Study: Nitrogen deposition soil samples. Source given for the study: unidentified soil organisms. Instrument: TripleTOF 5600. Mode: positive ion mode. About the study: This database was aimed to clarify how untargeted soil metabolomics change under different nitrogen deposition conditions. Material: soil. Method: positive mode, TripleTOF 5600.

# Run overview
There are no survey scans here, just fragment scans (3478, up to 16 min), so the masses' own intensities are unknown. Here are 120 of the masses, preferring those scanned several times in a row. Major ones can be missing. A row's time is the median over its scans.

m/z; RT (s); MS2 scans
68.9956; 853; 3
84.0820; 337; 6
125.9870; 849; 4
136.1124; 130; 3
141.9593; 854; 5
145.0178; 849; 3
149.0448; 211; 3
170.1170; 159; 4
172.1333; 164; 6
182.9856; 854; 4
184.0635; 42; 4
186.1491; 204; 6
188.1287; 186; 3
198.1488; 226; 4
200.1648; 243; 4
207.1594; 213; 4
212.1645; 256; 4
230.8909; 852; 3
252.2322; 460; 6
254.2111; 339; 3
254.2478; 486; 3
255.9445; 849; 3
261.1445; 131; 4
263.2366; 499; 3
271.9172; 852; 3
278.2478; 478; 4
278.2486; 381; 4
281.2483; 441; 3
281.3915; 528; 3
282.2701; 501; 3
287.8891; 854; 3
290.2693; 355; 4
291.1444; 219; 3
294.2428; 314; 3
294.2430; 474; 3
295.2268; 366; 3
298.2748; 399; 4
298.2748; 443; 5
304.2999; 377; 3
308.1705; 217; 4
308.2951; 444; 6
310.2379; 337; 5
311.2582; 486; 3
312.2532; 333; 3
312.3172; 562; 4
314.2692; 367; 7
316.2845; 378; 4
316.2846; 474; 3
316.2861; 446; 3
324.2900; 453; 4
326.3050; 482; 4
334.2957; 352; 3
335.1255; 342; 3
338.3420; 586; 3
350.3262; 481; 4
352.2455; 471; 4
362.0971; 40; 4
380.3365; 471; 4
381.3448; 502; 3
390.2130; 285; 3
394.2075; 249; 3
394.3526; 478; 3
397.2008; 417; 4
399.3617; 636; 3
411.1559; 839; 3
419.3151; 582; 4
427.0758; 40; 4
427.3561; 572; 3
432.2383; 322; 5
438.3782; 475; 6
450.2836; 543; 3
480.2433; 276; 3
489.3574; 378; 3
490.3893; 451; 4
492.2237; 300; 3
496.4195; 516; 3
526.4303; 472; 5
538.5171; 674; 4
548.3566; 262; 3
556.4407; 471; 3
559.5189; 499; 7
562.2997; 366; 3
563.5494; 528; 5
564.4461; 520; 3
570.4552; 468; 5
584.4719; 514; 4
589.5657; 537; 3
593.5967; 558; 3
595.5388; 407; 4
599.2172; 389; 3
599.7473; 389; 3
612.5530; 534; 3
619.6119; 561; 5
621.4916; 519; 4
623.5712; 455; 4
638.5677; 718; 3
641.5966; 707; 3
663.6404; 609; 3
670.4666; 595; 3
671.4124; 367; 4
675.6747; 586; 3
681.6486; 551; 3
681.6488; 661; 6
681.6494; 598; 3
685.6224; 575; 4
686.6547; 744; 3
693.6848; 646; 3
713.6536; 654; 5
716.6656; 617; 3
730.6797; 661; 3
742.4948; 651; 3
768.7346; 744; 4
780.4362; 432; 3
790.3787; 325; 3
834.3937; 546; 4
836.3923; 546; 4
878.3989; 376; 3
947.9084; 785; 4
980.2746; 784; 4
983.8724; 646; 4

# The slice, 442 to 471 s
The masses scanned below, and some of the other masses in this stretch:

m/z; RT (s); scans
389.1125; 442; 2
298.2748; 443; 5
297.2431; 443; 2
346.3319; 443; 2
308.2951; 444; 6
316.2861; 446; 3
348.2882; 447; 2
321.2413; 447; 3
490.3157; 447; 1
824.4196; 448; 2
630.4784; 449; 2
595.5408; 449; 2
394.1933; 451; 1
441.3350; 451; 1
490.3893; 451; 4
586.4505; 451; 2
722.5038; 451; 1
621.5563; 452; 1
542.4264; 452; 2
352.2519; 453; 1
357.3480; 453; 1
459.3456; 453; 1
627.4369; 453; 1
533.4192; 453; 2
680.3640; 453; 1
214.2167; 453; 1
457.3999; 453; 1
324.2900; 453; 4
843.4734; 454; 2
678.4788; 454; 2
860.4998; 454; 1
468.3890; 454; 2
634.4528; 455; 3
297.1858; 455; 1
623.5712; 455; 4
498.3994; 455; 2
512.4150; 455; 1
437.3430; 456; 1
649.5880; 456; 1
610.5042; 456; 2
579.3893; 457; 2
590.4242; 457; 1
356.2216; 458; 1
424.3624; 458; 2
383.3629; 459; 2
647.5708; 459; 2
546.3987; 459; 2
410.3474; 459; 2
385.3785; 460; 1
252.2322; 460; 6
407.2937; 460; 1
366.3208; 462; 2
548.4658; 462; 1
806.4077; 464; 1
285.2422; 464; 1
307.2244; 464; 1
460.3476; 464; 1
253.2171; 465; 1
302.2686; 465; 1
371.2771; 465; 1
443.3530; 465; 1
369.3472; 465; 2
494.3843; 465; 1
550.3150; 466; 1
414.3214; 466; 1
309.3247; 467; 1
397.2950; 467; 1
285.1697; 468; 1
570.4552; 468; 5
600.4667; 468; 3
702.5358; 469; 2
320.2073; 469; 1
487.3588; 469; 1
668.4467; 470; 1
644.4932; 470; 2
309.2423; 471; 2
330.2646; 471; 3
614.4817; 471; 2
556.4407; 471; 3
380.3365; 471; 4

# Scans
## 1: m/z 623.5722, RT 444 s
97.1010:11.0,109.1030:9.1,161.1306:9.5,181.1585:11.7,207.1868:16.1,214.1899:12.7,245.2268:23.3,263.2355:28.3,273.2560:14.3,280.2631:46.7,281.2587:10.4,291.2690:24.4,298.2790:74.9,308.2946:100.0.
Fragments with one fitting formula: 109.1030 C8H13+, 97.1010 C7H13+. No confident formula. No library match.

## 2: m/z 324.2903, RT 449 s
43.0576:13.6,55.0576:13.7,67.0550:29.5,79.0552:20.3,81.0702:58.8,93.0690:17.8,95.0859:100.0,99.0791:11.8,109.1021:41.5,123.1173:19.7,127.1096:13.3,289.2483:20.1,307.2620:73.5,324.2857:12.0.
Likely formula C20H34O2 ([M+NH4]+, ion C20H38NO2+). Estimated probability 0.82.
Peaks: 307.2620 C20H35O2+ (NH3 lost) | 123.1173 C9H15+ | 109.1021 C8H13+ | 99.0791 C6H11O+ | 95.0859 C7H11+ | 93.0690 C7H9+ | 81.0702 C6H9+ | 79.0552 C6H7+ | 67.0550 C5H7+

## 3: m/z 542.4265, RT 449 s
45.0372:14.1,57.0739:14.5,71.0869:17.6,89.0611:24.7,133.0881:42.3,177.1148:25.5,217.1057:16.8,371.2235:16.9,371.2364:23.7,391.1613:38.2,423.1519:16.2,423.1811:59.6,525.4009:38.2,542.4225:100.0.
Ion formula probably C27H60NO9+.

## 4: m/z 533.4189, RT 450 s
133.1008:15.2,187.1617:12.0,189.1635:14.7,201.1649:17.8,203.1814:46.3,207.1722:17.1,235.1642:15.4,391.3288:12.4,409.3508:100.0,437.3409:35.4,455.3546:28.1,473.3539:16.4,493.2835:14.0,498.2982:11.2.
Ion formula probably C33H57O5+.

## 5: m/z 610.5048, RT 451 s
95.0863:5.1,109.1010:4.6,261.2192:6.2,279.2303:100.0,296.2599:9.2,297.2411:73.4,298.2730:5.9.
Likely formula C18H32O3 ([2M+NH4]+, ion C36H68NO6+). Another ion of the same compound would help confirm this. Estimated probability 0.90.
Peaks: 298.2730 C18H36NO2+ | 297.2411 C18H33O3+ | 296.2599 C18H34NO2+ | 279.2303 C18H31O2+ | 261.2192 C18H29O+ | 109.1010 C8H13+ | 95.0863 C7H11+

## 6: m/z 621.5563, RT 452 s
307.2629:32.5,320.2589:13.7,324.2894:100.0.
Ion formula probably C38H73N2O4+. Estimated probability 0.61.
Peaks: 324.2894 C20H38NO2+ | 320.2589 C20H34NO2+ | 307.2629 C20H35O2+

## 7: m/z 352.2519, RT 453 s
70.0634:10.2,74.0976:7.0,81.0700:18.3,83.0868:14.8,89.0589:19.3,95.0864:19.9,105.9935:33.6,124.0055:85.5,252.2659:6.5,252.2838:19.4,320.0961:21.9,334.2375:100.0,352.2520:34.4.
Likely formula C17H37NO4S ([M+H]+, ion C17H38NO4S+).

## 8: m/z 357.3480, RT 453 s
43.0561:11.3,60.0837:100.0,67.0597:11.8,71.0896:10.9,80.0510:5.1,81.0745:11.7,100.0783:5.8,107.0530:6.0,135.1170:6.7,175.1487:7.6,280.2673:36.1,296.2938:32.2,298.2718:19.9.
Ion formula probably C21H45N2O2+. A better scan would help confirm this. Much of the strong signal is not assigned to this ion.

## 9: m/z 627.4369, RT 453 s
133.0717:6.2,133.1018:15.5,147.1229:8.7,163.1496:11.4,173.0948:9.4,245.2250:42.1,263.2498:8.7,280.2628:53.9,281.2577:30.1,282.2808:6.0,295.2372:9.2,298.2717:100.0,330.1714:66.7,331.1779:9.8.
Fragments with one fitting formula: 163.1496 C12H19+, 147.1229 C5H15N4O+, 133.1018 C10H13+. No confident formula. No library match.

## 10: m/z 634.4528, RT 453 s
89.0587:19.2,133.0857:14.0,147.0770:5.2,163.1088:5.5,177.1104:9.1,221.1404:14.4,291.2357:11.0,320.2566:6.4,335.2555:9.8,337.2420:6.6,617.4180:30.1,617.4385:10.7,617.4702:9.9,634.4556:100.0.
Ion formula probably C33H64NO10+. Estimated probability 0.89.
Peaks: 634.4556 precursor | 335.2555 C21H35O3+ | 320.2566 C20H34NO2+ | 221.1404 C10H21O5+ | 133.0857 C6H13O3+ | 89.0587 C4H9O2+

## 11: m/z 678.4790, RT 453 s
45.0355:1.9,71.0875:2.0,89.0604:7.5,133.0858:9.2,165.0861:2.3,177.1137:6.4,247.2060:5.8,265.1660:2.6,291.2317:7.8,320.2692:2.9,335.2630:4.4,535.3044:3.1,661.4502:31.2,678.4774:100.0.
Likely formula C35H64O11 ([M+NH4]+, ion C35H68NO11+). A better scan would help confirm this. Estimated probability 0.74.
Peaks: 678.4774 precursor | 661.4502 C35H65O11+ (NH3 lost) | 291.2317 C19H31O2+ | 265.1660 C12H25O6+ | 247.2060 C17H27O+ | 177.1137 C8H17O4+ | 133.0858 C6H13O3+ | 89.0604 C4H9O2+
Ranked candidates for C35H64O11 [M+NH4]+: CCCCCCCCCc1ccc(OCCOCCOCCOCCOCCOCCOCCOCCOCCOCCO)cc1, p=0.35 | CC(C)CCCCCCc1ccc(OCCOCCOCCOCCOCCOCCOCCOCCOCCOCCO)cc1, p=0.07 | CCCCCCCCCc1ccccc1OCCOCCOCCOCCOCCOCCOCCOCCOCCOCCO, p=0.05 | something else, p=0.53

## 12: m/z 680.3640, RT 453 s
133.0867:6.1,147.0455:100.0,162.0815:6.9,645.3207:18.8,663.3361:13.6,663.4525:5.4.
Ion formula probably C35H54NO12+. Estimated probability 0.59.
Peaks: 663.3361 C35H51O12+ (NH3 lost) | 645.3207 C35H49O11+ (H2O + NH3 lost) | 147.0455 C9H7O2+ | 133.0867 C6H13O3+

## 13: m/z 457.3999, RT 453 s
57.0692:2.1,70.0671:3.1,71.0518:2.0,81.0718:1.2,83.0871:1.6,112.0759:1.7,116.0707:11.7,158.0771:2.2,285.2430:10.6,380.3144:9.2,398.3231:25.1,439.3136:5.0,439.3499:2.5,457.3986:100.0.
Composition C26H53N2O4+; not identified further. Estimated probability 0.99.
Peaks: 457.3986 precursor | 398.3231 C23H44NO4+ (C3H9N lost) | 380.3144 C23H42NO3+ | 285.2430 C17H33O3+ | 116.0707 C5H10NO2+ | 112.0759 C6H10NO+ | 83.0871 C6H11+ | 57.0692 C4H9+

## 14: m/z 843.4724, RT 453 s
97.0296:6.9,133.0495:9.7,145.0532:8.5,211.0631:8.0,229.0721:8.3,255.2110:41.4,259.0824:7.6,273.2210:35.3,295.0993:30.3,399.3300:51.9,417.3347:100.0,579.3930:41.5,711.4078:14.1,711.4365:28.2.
Likely formula C43H70O16 ([M+H]+, ion C43H71O16+). Estimated probability 0.92.
Peaks: 711.4365 C38H63O12+ | 711.4078 C41H59O10+ | 579.3930 C33H55O8+ | 417.3347 C27H45O3+ | 399.3300 C27H43O2+ | 295.0993 C18H15O4+ | 273.2210 C19H29O+ | 259.0824 C11H15O7+ | 255.2110 C19H27+ | 229.0721 C10H13O6+ | 133.0495 C5H9O4+ | 97.0296 C5H5O2+
Ranked candidates for C43H70O16 [M+H]+: CC1CCC2(OC1)OC1CC3C4CCC5CC(OC6OC(COC7OCC(O)C(O)C7O)C(OC7OCC(O)C(O)C7O)C(O)C6O)CCC5(C)C4CCC3(C)C1C2C, p=0.13 | something else, p=0.87

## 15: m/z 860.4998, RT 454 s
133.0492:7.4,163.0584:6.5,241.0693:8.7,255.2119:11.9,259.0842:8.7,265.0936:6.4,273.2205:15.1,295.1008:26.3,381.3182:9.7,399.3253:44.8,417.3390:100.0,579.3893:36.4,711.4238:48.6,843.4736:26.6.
Comes out with scan 14, and together they fit one molecule, C43H70O16, as [M+H]+ there and [M+NH4]+ here. So this ion is probably C43H74NO16+.
Peaks: 843.4736 C43H71O16+ (NH3 lost) | 711.4238 C34H63O15+ | 579.3893 C33H55O8+ | 417.3390 C27H45O3+ | 399.3253 C27H43O2+ | 381.3182 C27H41O+ | 295.1008 C11H19O9+ | 273.2205 C19H29O+ | 265.0936 C10H17O8+ | 255.2119 C19H27+ | 241.0693 C11H13O6+ | 133.0492 C5H9O4+

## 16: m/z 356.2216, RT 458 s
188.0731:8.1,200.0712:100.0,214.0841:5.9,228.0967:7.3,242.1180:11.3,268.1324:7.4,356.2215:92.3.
Composition C22H30NO3+; not identified further. Estimated probability 1.00.
Peaks: 356.2215 precursor | 268.1324 C17H18NO2+ (C5H12O lost) | 242.1180 C15H16NO2+ | 200.0712 C12H10NO2+

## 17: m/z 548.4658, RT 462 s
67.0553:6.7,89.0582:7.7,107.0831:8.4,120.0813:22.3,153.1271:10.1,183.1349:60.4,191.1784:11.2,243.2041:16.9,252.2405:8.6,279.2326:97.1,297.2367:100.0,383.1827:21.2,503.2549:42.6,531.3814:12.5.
Fragments with one fitting formula: 120.0813 C8H10N+, 89.0582 C4H9O2+, 67.0553 C5H7+. Possible markers: 120.0813 (phenylalanine immonium). No confident formula. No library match.

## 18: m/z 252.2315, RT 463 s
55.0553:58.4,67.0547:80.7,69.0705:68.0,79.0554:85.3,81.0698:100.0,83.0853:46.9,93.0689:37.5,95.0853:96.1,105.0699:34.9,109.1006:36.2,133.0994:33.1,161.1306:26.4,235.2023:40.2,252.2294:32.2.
Tentatively the lipid FA 16:2 amide (C16H29NO, [M+H]+). Estimated probability 0.52.
Peaks: 109.1006 C8H13+ | 105.0699 C8H9+ | 95.0853 C7H11+ | 93.0689 C7H9+ | 83.0853 C6H11+ | 81.0698 C6H9+ | 79.0554 C6H7+ | 69.0705 C5H9+ | 67.0547 C5H7+ | 55.0553 C4H7+

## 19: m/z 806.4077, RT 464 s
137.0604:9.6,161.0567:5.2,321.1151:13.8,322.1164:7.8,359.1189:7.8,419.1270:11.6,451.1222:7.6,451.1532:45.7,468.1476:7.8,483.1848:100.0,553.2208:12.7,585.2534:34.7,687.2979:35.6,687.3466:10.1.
Ion formula probably C45H60NO12+. Estimated probability 0.53.
Peaks: 687.3466 C41H51O9+ | 585.2534 C35H37O8+ | 468.1476 C21H26NO11+ | 451.1222 C21H23O11+ | 419.1270 C28H19O4+ | 359.1189 C12H23O12+ | 322.1164 C12H20NO9+ | 137.0604 C8H9O2+

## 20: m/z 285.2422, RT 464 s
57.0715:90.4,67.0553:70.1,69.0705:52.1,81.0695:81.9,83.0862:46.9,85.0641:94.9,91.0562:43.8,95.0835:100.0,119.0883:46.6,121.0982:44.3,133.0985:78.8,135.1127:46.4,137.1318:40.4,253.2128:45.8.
Composition C17H33O3+; not identified further. Much of the strong signal is not assigned to this ion.

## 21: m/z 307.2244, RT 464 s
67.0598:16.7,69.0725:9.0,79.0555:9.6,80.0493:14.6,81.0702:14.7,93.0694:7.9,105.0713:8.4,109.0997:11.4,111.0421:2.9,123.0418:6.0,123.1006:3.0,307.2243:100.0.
Composition C17H32NaO3+; not identified further. Another ion of the same compound would help confirm this. Estimated probability 0.96.
Peaks: 307.2243 precursor | 123.0418 C5H8NaO2+ | 111.0421 C4H8NaO2+ | 105.0713 C8H9+ | 93.0694 C7H9+ | 81.0702 C6H9+ | 79.0555 C6H7+

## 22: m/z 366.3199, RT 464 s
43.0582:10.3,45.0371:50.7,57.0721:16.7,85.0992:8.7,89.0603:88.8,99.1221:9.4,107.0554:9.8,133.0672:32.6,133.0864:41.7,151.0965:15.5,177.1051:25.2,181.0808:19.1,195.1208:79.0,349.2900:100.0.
Composition C19H44NO5+; not identified further. A better scan would help confirm this.

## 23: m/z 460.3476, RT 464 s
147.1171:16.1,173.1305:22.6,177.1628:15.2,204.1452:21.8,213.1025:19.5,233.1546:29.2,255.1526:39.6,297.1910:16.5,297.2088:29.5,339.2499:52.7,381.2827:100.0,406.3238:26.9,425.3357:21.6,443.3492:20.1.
Fragments with one fitting formula: 147.1171 C11H15+. No confident formula. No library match.

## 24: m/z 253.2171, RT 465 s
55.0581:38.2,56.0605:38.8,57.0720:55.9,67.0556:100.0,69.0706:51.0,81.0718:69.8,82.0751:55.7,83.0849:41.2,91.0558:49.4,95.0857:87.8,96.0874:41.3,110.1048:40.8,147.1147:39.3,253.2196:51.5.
Fragments with one fitting formula: 83.0849 C6H11+, 69.0706 C5H9+, 67.0556 C5H7+. No confident formula. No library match.

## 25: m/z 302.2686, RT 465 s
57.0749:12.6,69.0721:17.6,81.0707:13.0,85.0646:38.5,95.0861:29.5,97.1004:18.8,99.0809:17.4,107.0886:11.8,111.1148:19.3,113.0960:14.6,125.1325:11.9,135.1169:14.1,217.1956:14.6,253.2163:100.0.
Likely formula C17H32O3 ([M+NH4]+, ion C17H36NO3+). Estimated probability 0.93. Class: Fatty Acyls.
Peaks: 253.2163 C16H29O2+ | 217.1956 C16H25+ | 135.1169 C10H15+ | 125.1325 C9H17+ | 113.0960 C7H13O+ | 99.0809 C6H11O+ | 97.1004 C7H13+ | 95.0861 C7H11+ | 85.0646 C5H9O+ | 81.0707 C6H9+
Ranked candidates for C17H32O3 [M+NH4]+: methyl 12-oxohexadecanoate, CCCCC(=O)CCCCCCCCCCC(=O)OC, p=0.27 | something else, p=0.73

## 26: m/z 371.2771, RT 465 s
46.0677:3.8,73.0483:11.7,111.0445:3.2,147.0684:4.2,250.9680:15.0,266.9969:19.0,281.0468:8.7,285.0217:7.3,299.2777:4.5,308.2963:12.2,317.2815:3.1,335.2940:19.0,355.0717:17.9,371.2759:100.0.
Likely siloxane background ion. A better scan would help confirm this. Estimated probability 0.93.

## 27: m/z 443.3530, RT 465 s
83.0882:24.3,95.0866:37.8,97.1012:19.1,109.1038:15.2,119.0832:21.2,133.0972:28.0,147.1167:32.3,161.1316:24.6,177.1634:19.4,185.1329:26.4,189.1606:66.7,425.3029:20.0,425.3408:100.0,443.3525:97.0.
Composition C29H47O3+; not identified further. Estimated probability 0.98.
Peaks: 443.3525 precursor | 425.3408 C29H45O2+ (H2O lost) | 185.1329 C14H17+ | 177.1634 C13H21+ | 161.1316 C12H17+ | 147.1167 C11H15+ | 97.1012 C7H13+ | 95.0866 C7H11+

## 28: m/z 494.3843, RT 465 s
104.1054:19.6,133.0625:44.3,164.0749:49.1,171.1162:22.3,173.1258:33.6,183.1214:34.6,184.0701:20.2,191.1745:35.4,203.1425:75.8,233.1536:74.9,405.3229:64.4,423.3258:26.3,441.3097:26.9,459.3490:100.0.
Ion formula probably C29H52NO5+. Estimated probability 0.59.
Peaks: 459.3490 C29H47O4+ (H2O + NH3 lost) | 423.3258 C29H43O2+ | 233.1536 C15H21O2+ | 203.1425 C14H19O+ | 171.1162 C13H15+ | 104.1054 C5H14NO+

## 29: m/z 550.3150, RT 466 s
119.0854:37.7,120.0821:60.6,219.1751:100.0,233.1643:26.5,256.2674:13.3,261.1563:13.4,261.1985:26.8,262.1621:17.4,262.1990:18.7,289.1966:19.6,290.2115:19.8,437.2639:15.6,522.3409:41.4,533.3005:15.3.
No confident formula. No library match.

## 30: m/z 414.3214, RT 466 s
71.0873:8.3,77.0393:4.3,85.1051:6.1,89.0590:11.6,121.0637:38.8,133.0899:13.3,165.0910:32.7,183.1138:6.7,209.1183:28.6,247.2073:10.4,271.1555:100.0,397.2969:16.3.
Likely formula C23H40O5 ([M+NH4]+, ion C23H44NO5+). Estimated probability 0.97.
Peaks: 397.2969 C23H41O5+ (NH3 lost) | 271.1555 C14H23O5+ | 209.1183 C12H17O3+ | 165.0910 C10H13O2+ | 121.0637 C8H9O+ | 77.0393 C6H5+ | 71.0873 C5H11+

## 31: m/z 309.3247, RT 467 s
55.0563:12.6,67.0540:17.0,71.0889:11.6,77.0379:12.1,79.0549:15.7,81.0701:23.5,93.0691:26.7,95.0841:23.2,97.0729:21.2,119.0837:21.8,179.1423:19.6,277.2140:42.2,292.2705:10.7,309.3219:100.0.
Fragments with one fitting formula: 79.0549 C6H7+. No confident formula. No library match.

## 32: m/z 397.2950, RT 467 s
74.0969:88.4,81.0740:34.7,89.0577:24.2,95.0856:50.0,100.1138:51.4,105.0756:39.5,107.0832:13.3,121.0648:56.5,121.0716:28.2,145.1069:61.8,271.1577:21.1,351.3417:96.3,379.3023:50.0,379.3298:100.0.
Elutes with scan 30, and together they fit one molecule, C23H40O5, as [M+NH4]+ there and [M+H]+ here. So this ion is probably C23H41O5+.

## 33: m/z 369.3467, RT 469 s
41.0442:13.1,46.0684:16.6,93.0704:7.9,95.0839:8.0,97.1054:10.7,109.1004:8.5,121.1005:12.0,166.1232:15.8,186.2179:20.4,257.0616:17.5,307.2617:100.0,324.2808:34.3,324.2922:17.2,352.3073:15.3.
Fragments with one fitting formula: 93.0704 C7H9+. Ranked ion formulas (unconfirmed): C22H45N2O2+, score 0.14. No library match.

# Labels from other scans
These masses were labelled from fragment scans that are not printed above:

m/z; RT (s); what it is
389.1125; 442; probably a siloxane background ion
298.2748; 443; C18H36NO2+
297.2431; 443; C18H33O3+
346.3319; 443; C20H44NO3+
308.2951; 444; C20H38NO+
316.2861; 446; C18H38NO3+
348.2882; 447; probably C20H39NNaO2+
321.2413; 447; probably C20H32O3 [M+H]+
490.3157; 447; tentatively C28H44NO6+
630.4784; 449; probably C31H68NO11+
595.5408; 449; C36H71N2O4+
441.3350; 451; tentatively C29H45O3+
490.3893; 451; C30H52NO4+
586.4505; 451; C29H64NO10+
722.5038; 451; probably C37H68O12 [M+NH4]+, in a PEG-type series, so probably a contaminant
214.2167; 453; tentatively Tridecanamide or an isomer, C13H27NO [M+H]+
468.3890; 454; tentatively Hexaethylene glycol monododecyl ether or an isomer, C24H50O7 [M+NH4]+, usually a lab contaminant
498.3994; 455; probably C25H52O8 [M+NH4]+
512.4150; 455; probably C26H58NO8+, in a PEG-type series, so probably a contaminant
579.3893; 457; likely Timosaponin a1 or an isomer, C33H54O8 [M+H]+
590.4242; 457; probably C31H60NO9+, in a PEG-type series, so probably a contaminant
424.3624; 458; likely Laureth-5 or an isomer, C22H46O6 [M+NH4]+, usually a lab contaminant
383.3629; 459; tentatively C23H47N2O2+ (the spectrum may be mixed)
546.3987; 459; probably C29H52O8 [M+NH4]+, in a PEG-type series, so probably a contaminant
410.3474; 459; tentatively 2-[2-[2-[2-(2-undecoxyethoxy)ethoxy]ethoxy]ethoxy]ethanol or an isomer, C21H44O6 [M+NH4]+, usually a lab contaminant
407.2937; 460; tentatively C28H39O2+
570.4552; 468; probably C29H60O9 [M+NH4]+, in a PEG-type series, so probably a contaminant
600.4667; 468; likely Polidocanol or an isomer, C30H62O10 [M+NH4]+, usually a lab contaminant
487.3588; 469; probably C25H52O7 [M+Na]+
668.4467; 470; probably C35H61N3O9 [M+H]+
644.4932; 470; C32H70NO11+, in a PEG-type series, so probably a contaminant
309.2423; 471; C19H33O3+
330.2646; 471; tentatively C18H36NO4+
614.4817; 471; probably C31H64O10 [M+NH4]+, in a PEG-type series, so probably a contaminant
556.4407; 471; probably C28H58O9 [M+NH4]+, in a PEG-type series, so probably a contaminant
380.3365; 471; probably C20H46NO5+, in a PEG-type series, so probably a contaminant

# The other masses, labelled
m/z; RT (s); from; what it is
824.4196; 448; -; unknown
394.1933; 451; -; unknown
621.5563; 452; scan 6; tentatively C38H73N2O4+
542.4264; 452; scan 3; tentatively C27H60NO9+
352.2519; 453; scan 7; probably C17H37NO4S [M+H]+
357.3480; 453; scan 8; tentatively C21H45N2O2+ (the spectrum may be mixed)
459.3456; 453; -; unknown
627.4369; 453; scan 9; unknown
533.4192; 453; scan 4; tentatively C33H57O5+
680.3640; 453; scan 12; tentatively C35H54NO12+
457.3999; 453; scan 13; C26H53N2O4+
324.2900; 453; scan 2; probably C20H34O2 [M+NH4]+
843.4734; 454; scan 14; probably C43H70O16 [M+H]+
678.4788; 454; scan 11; probably C35H64O11 [M+NH4]+, in a PEG-type series, so probably a contaminant
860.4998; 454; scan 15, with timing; probably [M+NH4]+ of the molecule that gives 843.4734 (C43H70O16)
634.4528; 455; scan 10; tentatively C33H64NO10+, in a PEG-type series, so probably a contaminant
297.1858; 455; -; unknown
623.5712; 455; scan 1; unknown
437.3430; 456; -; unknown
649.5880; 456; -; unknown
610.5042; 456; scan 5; probably C18H32O3 [2M+NH4]+
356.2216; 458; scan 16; C22H30NO3+
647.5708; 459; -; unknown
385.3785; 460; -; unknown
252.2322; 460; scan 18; tentatively FA 16:2 amide, C16H29NO [M+H]+
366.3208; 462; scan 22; probably C19H44NO5+
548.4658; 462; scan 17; unknown
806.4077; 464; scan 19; tentatively C45H60NO12+
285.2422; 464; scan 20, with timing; probably [M+H]+ of the molecule that gives 302.2686 (C17H32O3)
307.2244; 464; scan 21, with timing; probably [M+Na]+ of the molecule that gives 302.2686 (C17H32O3)
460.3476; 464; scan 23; unknown
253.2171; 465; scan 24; unknown
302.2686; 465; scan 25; probably C17H32O3 [M+NH4]+
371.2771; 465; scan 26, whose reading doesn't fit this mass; unknown
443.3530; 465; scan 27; C29H47O3+
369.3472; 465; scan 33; unknown
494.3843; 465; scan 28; tentatively C29H52NO5+
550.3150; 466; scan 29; unknown
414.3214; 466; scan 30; probably C23H40O5 [M+NH4]+
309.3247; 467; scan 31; unknown
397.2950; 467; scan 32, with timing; probably [M+H]+ of the molecule that gives 414.3214 (C23H40O5)
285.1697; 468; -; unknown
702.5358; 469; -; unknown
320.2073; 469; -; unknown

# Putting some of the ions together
- At 454 s, 2 masses probably come from one molecule, C43H70O16: 843.4734 [M+H]+ and 860.4998 [M+NH4]+.
- At 465 s, 3 masses probably come from one molecule, C17H32O3: 302.2686 [M+NH4]+, 285.2422 [M+H]+ and 307.2244 [M+Na]+.
- At 466 s, 2 masses probably come from one molecule, C23H40O5: 414.3214 [M+NH4]+ and 397.2950 [M+H]+.